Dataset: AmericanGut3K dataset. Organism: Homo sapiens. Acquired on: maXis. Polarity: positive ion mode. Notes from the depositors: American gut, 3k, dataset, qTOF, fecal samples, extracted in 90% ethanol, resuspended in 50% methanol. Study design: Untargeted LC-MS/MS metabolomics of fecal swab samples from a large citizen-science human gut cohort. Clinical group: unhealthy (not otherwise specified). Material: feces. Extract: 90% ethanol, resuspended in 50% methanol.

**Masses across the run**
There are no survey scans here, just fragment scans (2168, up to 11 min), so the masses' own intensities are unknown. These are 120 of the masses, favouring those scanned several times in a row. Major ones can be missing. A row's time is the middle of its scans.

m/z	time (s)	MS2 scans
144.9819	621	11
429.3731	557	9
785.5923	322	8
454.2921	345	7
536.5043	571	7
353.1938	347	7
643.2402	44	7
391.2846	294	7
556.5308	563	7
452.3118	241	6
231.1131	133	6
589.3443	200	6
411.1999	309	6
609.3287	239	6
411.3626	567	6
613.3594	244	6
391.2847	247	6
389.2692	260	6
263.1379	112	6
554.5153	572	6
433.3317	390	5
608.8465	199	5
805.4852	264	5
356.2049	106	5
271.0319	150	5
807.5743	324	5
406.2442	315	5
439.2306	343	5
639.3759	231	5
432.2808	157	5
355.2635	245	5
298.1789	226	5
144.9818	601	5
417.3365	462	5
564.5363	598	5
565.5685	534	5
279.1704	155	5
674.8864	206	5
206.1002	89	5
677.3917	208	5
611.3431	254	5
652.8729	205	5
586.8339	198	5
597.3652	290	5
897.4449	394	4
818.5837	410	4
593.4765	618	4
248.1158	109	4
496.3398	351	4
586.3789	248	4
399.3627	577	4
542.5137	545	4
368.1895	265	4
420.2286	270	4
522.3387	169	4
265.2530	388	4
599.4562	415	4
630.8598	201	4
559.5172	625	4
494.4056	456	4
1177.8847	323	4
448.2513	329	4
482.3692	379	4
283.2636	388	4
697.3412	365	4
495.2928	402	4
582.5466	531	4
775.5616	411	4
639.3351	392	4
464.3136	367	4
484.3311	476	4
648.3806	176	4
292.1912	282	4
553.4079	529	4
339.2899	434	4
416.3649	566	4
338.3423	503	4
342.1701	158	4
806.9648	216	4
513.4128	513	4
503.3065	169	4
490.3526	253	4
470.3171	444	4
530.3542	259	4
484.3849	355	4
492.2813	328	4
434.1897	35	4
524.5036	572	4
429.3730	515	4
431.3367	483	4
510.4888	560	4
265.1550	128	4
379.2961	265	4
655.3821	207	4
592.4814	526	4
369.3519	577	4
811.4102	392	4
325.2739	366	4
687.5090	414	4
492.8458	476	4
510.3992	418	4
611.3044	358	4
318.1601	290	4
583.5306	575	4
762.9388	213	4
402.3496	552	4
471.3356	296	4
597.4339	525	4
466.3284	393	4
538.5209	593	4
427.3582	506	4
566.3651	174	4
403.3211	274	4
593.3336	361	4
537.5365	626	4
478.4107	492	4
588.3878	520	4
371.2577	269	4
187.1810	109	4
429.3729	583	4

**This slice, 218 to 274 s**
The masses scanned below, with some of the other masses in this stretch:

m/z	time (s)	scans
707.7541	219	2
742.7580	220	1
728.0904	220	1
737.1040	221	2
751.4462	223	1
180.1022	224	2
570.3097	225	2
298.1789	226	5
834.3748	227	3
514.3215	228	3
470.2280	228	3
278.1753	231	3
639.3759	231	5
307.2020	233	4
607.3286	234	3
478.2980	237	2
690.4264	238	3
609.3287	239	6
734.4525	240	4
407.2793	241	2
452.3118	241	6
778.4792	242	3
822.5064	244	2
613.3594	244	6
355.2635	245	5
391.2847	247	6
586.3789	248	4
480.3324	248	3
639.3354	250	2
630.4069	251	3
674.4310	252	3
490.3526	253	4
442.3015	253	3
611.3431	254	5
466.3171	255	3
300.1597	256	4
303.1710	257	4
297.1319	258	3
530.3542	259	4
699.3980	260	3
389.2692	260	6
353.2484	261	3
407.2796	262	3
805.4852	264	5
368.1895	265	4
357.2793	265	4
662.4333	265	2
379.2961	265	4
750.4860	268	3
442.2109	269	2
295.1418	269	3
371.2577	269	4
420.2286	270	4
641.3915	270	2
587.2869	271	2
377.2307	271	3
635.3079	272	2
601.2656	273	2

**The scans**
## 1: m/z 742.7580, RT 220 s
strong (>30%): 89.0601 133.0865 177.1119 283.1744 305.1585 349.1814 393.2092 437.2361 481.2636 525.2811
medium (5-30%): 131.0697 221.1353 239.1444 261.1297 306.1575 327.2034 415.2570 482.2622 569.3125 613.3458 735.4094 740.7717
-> Small ions: 133.0865 C6H13O3+, 89.0601 C4H9O2+. Often a marker: 133.0865 (polyethylene glycol unit), 89.0601 (polyethylene glycol unit); isomers are possible.

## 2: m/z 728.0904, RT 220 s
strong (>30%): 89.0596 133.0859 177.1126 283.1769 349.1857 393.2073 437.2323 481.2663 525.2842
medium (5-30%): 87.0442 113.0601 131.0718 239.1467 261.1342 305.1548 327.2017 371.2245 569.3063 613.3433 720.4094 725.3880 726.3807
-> Small ions: 113.0601 C6H9O2+, 89.0596 C4H9O2+, 87.0442 C4H7O2+. Often a marker: 89.0596 (polyethylene glycol unit); isomers are possible.

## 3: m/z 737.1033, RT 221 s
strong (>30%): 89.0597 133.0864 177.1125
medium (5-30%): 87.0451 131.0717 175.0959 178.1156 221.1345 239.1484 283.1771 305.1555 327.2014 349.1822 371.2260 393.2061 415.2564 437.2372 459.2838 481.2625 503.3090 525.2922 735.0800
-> Small ions: 133.0864 C6H13O3+, 89.0597 C4H9O2+. Often a marker: 133.0864 (polyethylene glycol unit), 89.0597 (polyethylene glycol unit); isomers are possible.

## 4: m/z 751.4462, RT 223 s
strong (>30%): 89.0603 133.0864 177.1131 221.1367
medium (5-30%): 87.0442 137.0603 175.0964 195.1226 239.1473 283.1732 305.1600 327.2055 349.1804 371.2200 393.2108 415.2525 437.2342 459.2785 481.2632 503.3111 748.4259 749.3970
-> Small ions: 137.0603 C8H9O2+, 133.0864 C6H13O3+, 89.0603 C4H9O2+, 87.0442 C4H7O2+. Often a marker: 133.0864 (polyethylene glycol unit), 89.0603 (polyethylene glycol unit); isomers are possible.

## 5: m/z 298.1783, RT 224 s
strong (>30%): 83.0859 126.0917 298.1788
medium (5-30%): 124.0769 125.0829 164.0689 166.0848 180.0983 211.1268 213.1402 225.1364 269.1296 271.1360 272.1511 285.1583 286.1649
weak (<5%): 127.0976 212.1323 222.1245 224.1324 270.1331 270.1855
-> Small ions: 126.0917 C7H12NO+, 83.0859 C6H11+.

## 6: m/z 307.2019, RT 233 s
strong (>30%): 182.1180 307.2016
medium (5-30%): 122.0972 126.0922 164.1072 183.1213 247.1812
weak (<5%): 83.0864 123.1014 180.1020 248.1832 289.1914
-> Ion formula probably C17H27N2O3+.
Peak assignments:
- 122.0972 C8H12N+ loss of C9H15NO3
- 126.0922 C7H12NO+ loss of C10H15NO2
- 164.1072 C10H14NO+ loss of C7H13NO2
- 182.1180 C10H16NO2+ loss of C7H11NO
- 247.1812 C15H23N2O+ loss of C2H4O2
- 289.1914 C17H25N2O2+ loss of H2O
- 307.2016 C17H27N2O3+ (precursor)

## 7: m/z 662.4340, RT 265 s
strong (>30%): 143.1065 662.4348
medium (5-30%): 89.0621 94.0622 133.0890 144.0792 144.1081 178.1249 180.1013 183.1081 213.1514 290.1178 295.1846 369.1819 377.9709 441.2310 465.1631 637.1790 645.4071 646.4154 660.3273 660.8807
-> Ion formula C30H64NO14+; adduct and structure open. A better scan would help confirm this.
Peak assignments:
- 133.0890 C9H11N+•
- 143.1065 C8H15O2+
- 290.1178 C19H16NO2+
- 645.4071 C30H61O14+ loss of NH3
- 662.4348 C30H64NO14+ (precursor)

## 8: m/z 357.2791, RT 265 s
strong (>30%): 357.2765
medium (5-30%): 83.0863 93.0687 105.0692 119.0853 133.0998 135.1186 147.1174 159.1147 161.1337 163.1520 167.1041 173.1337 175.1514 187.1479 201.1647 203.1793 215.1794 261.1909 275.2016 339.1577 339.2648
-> Small ions: 147.1174 C11H15+, 119.0853 C9H11+, 83.0863 C6H11+.

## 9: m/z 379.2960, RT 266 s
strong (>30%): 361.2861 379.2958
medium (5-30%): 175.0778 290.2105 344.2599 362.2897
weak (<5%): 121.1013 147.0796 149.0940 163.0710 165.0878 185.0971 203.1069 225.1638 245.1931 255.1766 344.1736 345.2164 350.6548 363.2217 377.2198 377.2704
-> Ion formula probably C22H39N2O3+.
Peak assignments:
- 121.1013 C9H13+
- 185.0971 C13H13O+
- 203.1069 C13H15O2+
- 344.2599 C22H34NO2+ loss of H2O + NH3
- 361.2861 C22H37N2O2+ loss of H2O
- 379.2958 C22H39N2O3+ (precursor)

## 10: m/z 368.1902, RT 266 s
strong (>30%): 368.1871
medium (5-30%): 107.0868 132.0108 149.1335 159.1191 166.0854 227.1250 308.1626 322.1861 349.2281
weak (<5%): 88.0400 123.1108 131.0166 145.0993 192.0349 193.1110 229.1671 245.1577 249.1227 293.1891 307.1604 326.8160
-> Mass differences fit CH2O2 to 322.1861. Small ions: 149.1335 C11H17+, 88.0400 C3H6NO2+.

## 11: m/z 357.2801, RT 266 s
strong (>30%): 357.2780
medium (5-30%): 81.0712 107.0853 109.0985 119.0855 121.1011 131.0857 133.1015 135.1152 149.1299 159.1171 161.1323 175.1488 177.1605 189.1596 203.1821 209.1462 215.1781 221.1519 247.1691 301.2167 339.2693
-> Ion formula probably C24H37O2+.

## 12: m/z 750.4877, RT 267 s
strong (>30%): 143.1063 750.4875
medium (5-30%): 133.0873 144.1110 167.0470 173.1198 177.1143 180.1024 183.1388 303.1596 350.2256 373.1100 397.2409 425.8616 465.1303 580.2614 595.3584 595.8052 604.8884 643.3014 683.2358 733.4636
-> Ion formula probably C34H72NO16+. A better scan would help confirm this.

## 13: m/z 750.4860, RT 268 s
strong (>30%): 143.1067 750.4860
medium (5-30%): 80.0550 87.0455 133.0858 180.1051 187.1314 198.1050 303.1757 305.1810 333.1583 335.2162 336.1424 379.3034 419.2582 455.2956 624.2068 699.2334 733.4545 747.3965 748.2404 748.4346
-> C34H72NO16+; most likely C34H68O16 as [M+NH4]+. No structure assigned. A better scan would help confirm this.
Chance of each structure for C34H68O16 [M+NH4]+:
- CCCCCC(=O)OCCOCCOCCOCCOCCOCCOCCOCCOCCOCCOCCOCCOCCOCCO (in silico), p=16%
- other, p=84%
Peak assignments:
- 133.0858 C6H13O3+
- 143.1067 C8H15O2+
- 303.1757 C22H23O+
- 750.4860 C34H72NO16+ (precursor)

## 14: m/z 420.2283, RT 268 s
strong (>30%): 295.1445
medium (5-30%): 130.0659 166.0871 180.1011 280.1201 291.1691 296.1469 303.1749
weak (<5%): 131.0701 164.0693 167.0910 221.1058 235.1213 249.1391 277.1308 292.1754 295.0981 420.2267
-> Ion formula probably C25H30N3O3+.
Peak assignments:
- 130.0659 C9H8N+
- 166.0871 C9H12NO2+
- 295.1445 C18H19N2O2+ loss of C7H11NO
- 303.1749 C22H23O+ loss of C3H7N3O2
- 420.2267 C25H30N3O3+ (precursor)

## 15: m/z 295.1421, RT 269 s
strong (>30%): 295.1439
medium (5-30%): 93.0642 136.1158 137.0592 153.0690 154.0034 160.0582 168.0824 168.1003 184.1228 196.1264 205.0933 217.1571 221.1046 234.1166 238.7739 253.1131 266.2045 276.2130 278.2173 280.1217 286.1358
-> Unassigned.

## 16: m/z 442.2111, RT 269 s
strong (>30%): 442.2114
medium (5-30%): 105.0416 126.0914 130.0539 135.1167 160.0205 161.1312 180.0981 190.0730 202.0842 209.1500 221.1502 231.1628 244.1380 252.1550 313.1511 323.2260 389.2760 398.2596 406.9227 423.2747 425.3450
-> Ion formula probably C25H29N3NaO3+. This ion alone may not settle the call.

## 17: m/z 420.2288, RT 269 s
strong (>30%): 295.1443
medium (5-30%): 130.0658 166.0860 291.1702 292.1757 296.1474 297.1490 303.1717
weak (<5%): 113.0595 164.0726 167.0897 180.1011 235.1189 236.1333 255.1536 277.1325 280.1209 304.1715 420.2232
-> Ion formula probably C25H30N3O3+.
Peak assignments:
- 130.0658 C9H8N+
- 166.0860 C9H12NO2+
- 291.1702 C16H23N2O3+ loss of C9H7N
- 295.1443 C18H19N2O2+ loss of C7H11NO
- 303.1717 C17H23N2O3+ loss of C8H7N

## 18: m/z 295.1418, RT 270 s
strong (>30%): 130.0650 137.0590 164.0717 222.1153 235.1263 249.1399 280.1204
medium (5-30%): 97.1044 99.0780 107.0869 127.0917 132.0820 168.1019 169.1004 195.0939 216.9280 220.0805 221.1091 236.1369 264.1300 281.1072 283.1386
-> Small ions: 130.0650 C9H8N+. Often a marker: 130.0650 (indole methylene); isomers are possible.

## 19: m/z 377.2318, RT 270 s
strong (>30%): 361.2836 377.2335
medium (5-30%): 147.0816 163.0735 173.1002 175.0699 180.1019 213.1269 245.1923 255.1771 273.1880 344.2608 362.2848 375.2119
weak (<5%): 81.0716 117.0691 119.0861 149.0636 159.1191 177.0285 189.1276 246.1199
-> Ion formula probably C22H33O5+.

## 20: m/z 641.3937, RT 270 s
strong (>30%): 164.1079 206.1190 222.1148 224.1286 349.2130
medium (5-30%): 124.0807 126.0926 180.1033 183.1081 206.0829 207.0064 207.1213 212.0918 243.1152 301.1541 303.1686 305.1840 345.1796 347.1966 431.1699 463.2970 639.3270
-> Ion formula probably C35H53N4O7+. A better scan would help confirm this.
Peak assignments:
- 126.0926 C7H12NO+
- 164.1079 C10H14NO+
- 180.1033 C10H14NO2+
- 206.1190 C12H16NO2+
- 212.0918 C10H14NO4+
- 222.1148 C15H14N2+•
- 224.1286 C12H18NO3+
- 301.1541 C17H21N2O3+
- 345.1796 C16H27NO7+•
- 347.1966 C19H27N2O4+
- 349.2130 C19H29N2O4+
- 463.2970 C29H39N2O3+ loss of C6H14N2O4

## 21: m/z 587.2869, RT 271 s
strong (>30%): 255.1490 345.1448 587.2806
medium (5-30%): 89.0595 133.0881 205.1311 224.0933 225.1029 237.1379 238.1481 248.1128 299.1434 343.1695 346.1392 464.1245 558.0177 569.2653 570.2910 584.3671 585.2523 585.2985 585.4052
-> Ion formula probably C33H39N4O6+.
Peak assignments:
- 224.0933 C11H14NO4+
- 225.1029 C14H13N2O+
- 248.1128 C10H18NO6+
- 255.1490 C16H19N2O+
- 299.1434 C22H19O+
- 343.1695 C24H23O2+
- 345.1448 C18H21N2O5+
- 346.1392 C17H20N3O5+

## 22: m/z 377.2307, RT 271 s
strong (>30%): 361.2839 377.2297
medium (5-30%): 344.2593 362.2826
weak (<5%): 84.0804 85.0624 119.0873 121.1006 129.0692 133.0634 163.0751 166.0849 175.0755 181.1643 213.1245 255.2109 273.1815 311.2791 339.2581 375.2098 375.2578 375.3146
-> Small ions: 84.0804 C5H10N+.

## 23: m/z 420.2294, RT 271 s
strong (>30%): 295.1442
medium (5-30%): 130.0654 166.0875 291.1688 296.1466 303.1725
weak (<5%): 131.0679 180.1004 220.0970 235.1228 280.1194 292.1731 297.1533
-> Ion formula probably C25H30N3O3+.
Peak assignments:
- 130.0654 C9H8N+
- 166.0875 C9H12NO2+
- 295.1442 C18H19N2O2+ loss of C7H11NO

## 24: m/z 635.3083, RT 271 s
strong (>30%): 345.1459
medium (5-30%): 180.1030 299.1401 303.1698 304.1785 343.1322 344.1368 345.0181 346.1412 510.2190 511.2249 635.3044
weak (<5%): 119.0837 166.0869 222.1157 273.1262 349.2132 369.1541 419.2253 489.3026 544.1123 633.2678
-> C34H43N4O8+; most likely C34H42N4O8 as [M+H]+. No structure assigned. Likely class: Tetrapyrroles and derivatives. A better scan would help confirm this.
Peak assignments:
- 166.0869 C9H12NO2+
- 180.1030 C10H14NO2+
- 299.1401 C17H19N2O3+
- 303.1698 C17H23N2O3+
- 345.1459 C18H21N2O5+
- 346.1412 C17H20N3O5+
- 511.2249 C31H31N2O5+
- 635.3044 C34H43N4O8+ (precursor)

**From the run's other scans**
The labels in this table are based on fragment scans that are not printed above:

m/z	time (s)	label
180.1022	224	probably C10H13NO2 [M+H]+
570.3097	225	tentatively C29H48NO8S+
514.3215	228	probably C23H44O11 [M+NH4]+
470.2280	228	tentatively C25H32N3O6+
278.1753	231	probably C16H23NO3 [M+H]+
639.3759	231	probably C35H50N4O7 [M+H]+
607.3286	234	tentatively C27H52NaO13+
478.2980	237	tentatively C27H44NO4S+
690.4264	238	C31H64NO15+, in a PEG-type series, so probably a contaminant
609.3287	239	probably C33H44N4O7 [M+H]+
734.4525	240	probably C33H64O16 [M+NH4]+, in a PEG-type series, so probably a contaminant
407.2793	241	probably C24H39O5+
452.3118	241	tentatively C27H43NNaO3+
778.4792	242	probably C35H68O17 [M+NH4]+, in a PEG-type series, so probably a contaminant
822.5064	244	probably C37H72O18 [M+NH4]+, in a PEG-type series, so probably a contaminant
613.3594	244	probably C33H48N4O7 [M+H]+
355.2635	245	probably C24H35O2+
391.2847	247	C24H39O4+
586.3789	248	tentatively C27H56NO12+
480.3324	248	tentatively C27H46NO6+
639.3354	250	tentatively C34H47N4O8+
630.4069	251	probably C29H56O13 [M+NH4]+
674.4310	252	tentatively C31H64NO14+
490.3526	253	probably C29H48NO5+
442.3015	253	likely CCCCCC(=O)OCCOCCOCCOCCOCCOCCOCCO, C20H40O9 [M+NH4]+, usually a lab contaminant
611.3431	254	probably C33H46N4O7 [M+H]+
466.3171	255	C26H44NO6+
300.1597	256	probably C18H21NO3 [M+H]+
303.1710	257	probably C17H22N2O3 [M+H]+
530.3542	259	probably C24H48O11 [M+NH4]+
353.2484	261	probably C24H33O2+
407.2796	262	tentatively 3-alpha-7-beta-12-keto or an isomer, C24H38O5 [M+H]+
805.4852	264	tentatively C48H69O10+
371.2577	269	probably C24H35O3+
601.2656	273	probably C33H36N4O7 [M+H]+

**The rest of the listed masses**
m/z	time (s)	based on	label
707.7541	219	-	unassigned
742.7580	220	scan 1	unassigned
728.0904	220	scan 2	unassigned
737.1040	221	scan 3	unassigned
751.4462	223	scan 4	unassigned
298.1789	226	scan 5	unassigned
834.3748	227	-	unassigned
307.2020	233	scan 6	tentatively C17H27N2O3+
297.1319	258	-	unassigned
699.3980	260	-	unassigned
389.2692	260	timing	probably [M+H-H2O]+ of the molecule that gives 407.2796 (tentatively 3-alpha-7-beta-12-keto or an isomer)
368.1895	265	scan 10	unassigned
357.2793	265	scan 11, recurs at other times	tentatively C24H37O2+ (perhaps background, or a peak's tail)
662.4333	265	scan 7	probably C30H64NO14+
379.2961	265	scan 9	tentatively C22H39N2O3+
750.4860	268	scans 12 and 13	probably C34H68O16 [M+NH4]+
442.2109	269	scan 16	tentatively C25H29N3NaO3+
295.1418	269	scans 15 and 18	unassigned
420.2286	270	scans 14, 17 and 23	tentatively C25H30N3O3+
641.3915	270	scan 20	tentatively C35H53N4O7+
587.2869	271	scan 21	tentatively C33H39N4O6+
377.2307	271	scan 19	tentatively C22H33O5+
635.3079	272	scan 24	probably C34H42N4O8 [M+H]+

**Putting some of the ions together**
- At 262 s, 2 masses probably come from one molecule, tentatively 3-alpha-7-beta-12-keto or an isomer (C24H38O5): 407.2796 [M+H]+ and 389.2692 [M+H-H2O]+.